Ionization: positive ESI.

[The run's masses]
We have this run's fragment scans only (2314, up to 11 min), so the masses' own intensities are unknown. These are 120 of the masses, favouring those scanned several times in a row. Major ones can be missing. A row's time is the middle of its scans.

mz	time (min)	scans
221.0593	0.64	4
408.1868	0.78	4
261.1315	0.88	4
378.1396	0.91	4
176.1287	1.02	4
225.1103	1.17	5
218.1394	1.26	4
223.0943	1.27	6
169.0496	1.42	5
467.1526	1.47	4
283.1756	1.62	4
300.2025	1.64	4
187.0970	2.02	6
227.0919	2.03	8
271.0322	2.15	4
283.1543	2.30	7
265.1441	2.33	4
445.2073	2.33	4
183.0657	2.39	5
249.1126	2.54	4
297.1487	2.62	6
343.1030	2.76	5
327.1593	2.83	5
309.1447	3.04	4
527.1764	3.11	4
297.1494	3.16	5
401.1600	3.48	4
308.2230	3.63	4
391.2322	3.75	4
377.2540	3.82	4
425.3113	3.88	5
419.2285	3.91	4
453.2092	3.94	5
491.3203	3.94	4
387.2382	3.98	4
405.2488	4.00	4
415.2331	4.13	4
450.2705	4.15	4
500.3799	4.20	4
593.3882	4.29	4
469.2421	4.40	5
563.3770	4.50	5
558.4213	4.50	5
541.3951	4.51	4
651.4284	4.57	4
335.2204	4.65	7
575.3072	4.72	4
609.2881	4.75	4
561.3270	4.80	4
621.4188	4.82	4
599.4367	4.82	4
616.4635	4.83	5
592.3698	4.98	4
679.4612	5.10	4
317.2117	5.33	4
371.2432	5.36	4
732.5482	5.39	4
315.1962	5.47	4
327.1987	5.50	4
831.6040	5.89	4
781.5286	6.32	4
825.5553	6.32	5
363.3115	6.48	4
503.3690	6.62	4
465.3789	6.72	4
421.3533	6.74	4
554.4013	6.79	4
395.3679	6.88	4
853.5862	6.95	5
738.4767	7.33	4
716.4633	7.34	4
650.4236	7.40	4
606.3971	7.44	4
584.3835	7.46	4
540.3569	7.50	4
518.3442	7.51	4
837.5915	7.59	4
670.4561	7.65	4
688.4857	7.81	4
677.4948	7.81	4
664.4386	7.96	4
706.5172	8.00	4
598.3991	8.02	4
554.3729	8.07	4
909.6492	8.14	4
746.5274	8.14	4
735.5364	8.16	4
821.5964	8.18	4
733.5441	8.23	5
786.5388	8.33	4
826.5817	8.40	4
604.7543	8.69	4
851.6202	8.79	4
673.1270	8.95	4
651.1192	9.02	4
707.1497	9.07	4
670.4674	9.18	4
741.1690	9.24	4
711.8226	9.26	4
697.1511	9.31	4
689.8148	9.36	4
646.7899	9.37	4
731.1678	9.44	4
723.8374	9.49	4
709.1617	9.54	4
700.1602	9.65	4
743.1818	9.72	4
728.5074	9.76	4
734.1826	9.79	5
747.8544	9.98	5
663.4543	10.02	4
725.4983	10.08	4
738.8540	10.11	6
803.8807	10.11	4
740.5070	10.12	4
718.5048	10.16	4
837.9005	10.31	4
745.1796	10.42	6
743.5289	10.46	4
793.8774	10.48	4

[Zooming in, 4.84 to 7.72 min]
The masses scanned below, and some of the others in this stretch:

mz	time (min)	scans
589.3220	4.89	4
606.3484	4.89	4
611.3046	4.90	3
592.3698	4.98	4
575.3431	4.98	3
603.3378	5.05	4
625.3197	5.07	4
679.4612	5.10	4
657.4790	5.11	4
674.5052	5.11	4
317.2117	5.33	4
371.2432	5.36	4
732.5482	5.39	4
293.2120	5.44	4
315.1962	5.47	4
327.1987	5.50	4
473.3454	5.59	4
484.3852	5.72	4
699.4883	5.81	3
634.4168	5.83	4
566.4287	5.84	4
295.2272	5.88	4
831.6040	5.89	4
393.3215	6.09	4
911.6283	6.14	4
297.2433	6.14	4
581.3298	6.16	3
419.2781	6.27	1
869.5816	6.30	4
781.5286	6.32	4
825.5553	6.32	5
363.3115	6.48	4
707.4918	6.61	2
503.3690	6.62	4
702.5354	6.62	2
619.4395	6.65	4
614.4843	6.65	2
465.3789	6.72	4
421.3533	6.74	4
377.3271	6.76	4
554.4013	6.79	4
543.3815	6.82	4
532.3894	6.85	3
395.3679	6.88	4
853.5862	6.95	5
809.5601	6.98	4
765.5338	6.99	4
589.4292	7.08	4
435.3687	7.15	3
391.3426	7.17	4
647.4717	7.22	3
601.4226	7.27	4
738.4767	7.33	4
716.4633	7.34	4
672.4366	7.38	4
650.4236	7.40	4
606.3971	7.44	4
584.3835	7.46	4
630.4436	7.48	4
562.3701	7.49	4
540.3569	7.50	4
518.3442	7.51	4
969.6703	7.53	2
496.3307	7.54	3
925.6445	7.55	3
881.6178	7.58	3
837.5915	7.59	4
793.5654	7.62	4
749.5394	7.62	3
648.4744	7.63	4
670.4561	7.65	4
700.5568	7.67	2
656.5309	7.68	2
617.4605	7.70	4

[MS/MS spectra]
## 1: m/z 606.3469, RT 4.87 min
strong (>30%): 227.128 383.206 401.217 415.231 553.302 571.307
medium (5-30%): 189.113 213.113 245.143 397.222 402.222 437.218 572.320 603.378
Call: Best ion formula, uncertain: C29H52NO12+.
Assigned peaks: 572.320: C29H48O11+•; 553.302: C29H45O10+; 415.231: C21H35O8+; 401.217: C20H33O8+; 397.222: C21H33O7+; 383.206: C20H31O7+; 227.128: C12H19O4+; 213.113: C11H17O4+; 189.113: C9H17O4+

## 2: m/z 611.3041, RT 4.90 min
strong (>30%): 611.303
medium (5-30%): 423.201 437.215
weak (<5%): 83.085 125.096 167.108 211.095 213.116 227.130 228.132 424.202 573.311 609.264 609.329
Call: Best ion formula, uncertain: C29H48NaO12+.
Assigned peaks: 611.303: precursor; 437.215: C21H34NaO8+; 423.201: C22H31O8+; 211.095: C9H16NaO4+; 125.096: C8H13O+

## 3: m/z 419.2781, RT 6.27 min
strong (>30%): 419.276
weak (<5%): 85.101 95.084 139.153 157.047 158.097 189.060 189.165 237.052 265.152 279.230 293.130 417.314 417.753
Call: Best ion formula, uncertain: C23H40NaO5+. This ion alone may not settle the call.

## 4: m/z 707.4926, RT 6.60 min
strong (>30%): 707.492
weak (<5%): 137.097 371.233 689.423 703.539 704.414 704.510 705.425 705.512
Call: Best ion formula, uncertain: C35H72NaO12+. This ion alone may not settle the call.

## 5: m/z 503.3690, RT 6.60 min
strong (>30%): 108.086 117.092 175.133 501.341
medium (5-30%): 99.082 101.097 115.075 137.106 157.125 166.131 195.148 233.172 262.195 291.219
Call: Fragments with one fitting formula: 101.097 C6H13O+.

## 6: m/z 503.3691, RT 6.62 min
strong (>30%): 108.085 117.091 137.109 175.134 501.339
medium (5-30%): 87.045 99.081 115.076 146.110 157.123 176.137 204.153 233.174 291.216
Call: Fragments with one fitting formula: 157.123 C9H17O2+, 117.091 C6H13O2+, 115.076 C6H11O2+, 99.081 C6H11O+.

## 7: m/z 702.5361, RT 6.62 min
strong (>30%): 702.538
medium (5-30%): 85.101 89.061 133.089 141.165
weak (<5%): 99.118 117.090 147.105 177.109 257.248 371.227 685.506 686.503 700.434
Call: Best ion formula, uncertain: C35H76NO12+.

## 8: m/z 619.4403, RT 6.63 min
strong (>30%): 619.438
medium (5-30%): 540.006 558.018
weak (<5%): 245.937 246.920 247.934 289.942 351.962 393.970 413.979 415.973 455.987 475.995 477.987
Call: The ion is C31H64NaO10+. This ion alone may not settle the call.

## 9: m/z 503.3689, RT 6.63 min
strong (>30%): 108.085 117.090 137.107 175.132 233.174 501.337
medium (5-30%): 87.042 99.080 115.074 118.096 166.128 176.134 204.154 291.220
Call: No annotation.

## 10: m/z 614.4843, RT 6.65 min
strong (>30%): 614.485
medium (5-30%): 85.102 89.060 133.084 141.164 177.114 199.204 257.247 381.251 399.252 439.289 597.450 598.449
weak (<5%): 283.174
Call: The ion is C31H68NO10+.

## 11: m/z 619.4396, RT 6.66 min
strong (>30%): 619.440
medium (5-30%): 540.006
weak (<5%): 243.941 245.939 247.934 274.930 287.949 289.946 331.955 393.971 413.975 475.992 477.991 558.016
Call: The ion is C31H64NaO10+. This ion alone may not settle the call.

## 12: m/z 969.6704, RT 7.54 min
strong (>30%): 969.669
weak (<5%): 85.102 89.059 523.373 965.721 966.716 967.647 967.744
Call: Fragments with one fitting formula: 89.059 C4H9O2+, 85.102 C6H13+.

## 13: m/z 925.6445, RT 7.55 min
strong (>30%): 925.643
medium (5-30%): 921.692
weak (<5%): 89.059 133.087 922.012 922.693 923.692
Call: Best ion formula, uncertain: C46H94NaO16+. This ion alone may not settle the call.

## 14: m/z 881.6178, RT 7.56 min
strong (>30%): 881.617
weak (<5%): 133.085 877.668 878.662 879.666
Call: Best ion formula, uncertain: C44H90NaO15+. This ion alone may not settle the call.

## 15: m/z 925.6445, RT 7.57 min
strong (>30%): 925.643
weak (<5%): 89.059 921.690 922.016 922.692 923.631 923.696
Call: Best ion formula, uncertain: C46H94NaO16+. This ion alone may not settle the call.

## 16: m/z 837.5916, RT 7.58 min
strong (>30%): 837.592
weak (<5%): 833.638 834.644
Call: Best ion formula, uncertain: C42H86NaO14+. This ion alone may not settle the call.

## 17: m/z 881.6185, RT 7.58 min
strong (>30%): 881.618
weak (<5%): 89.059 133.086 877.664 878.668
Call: Best ion formula, uncertain: C44H90NaO15+. This ion alone may not settle the call.

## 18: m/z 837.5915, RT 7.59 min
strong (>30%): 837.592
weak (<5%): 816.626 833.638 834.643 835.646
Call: Best ion formula, uncertain: C42H86NaO14+. This ion alone may not settle the call.

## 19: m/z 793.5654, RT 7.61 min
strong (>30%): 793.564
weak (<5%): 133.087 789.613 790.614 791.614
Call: Best ion formula, uncertain: C40H82NaO13+. This ion alone may not settle the call.

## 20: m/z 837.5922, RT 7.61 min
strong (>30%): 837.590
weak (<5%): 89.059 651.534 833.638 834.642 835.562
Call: Best ion formula, uncertain: C42H86NaO14+. This ion alone may not settle the call.

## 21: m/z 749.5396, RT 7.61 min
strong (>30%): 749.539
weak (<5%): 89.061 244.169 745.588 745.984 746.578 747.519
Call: Best ion formula, uncertain: C38H78NaO12+. This ion alone may not settle the call.

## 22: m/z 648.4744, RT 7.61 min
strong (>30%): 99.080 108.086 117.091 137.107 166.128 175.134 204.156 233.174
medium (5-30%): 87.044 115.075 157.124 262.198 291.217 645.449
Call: Fragments with one fitting formula: 87.044 C4H7O2+.

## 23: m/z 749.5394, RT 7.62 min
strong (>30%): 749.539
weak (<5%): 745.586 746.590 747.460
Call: Best ion formula, uncertain: C38H78NaO12+. This ion alone may not settle the call.

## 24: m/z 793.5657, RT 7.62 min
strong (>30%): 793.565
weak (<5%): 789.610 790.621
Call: Best ion formula, uncertain: C40H82NaO13+. This ion alone may not settle the call.

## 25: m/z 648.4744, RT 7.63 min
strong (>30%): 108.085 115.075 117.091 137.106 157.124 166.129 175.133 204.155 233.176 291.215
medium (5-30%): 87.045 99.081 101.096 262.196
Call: Fragments with one fitting formula: 117.091 C6H13O2+, 99.081 C6H11O+.

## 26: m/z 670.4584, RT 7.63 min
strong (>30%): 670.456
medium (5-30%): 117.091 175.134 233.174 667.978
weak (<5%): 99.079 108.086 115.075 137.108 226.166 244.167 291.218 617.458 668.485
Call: Fragments with one fitting formula: 137.108 C8H13N2+.

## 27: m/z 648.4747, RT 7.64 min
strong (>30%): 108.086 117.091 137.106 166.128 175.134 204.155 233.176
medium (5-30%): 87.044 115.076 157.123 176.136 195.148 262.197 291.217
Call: Fragments with one fitting formula: 115.076 C6H11O2+, 87.044 C4H7O2+.

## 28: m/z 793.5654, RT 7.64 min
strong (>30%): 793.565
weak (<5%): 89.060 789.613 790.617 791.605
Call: Best ion formula, uncertain: C40H82NaO13+. This ion alone may not settle the call.

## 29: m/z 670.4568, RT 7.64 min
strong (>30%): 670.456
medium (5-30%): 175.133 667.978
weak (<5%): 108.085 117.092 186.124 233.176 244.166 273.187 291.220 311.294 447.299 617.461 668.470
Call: No confident match or formula.

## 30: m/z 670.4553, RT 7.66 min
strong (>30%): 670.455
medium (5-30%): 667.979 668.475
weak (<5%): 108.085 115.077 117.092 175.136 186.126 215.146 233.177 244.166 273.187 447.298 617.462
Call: Fragments with one fitting formula: 117.092 C6H13O2+.

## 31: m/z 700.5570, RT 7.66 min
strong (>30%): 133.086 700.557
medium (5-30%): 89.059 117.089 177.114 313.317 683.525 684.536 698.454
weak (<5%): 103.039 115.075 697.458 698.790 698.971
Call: Best ion formula, uncertain: C36H78NO11+. This scan alone may not settle the call.

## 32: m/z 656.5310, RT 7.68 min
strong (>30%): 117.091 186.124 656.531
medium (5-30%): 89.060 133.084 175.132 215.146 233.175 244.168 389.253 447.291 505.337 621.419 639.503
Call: The ion is C34H74NO10+. This scan alone may not settle the call.

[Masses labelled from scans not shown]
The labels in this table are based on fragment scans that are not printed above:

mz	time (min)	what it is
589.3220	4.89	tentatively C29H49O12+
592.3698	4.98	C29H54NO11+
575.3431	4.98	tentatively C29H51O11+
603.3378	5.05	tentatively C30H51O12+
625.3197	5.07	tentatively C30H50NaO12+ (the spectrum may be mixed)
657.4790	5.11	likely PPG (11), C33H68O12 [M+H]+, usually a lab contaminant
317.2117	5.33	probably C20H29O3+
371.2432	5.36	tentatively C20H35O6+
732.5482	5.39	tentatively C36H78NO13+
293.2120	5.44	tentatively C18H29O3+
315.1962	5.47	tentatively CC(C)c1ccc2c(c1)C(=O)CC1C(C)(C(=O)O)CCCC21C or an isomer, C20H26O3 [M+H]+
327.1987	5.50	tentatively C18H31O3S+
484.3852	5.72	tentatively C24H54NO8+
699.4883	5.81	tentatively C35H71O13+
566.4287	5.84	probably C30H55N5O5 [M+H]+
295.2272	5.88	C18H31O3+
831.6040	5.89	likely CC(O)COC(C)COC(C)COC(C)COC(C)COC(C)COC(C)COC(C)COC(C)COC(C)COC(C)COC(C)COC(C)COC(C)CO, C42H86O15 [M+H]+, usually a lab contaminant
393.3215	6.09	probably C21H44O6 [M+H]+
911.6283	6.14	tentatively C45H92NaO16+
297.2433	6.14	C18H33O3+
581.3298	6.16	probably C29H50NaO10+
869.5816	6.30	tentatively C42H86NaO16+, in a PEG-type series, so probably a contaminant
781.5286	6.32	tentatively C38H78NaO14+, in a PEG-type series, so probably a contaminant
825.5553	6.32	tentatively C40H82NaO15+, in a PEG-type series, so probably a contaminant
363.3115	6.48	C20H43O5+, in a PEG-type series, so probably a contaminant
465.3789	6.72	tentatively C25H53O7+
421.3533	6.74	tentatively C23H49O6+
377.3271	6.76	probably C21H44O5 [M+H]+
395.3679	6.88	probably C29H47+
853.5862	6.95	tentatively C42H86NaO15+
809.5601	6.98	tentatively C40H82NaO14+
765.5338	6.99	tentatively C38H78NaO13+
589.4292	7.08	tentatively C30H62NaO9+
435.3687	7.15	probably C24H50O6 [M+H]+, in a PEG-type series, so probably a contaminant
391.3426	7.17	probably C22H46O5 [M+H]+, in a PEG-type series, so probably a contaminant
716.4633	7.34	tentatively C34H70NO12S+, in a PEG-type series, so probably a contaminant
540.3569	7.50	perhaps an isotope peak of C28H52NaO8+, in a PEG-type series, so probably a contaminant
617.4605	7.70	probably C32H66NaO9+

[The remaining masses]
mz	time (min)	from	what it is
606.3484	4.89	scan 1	tentatively C29H52NO12+
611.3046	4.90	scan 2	tentatively C29H48NaO12+
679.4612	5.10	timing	probably [M+Na]+ of the molecule that gives 657.4790 (likely PPG (11)), usually a lab contaminant
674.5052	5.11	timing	probably [M+NH4]+ of the molecule that gives 657.4790 (likely PPG (11)), usually a lab contaminant
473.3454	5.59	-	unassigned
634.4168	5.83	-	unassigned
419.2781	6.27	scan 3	tentatively C23H40NaO5+
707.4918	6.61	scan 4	tentatively C35H72NaO12+
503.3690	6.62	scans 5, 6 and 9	unassigned
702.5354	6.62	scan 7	tentatively C35H76NO12+
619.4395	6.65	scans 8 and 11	probably C31H64NaO10+
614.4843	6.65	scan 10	probably C31H68NO10+
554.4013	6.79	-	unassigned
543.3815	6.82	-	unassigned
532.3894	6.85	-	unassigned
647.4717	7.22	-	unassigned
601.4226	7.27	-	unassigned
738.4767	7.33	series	probably an ethoxylated polymer, in a series with steps of C2H4O
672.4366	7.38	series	probably an ethoxylated polymer, in a series with steps of C2H4O
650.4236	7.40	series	probably an ethoxylated polymer, in a series with steps of C2H4O
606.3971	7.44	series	probably an ethoxylated polymer, in a series with steps of C2H4O
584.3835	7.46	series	probably an ethoxylated polymer, in a series with steps of C2H4O
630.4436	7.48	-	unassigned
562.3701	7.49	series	probably an ethoxylated polymer, in a series with steps of C2H4O
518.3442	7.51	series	probably an ethoxylated polymer, in a series with steps of C2H4O
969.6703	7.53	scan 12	unassigned
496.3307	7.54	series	probably an ethoxylated polymer, in a series with steps of C2H4O
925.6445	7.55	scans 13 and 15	tentatively C46H94NaO16+
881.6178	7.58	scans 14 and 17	tentatively C44H90NaO15+
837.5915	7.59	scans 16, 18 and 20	tentatively C42H86NaO14+
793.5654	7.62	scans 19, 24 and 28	tentatively C40H82NaO13+
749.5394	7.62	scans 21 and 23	tentatively C38H78NaO12+
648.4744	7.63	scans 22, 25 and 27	unassigned
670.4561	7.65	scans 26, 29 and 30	unassigned
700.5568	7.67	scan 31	tentatively C36H78NO11+
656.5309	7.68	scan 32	probably C34H74NO10+

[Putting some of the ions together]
- At 5.11 min, 3 masses probably come from one molecule, likely PPG (11) (C33H68O12), usually a lab contaminant: 657.4790 [M+H]+, 679.4612 [M+Na]+ and 674.5052 [M+NH4]+.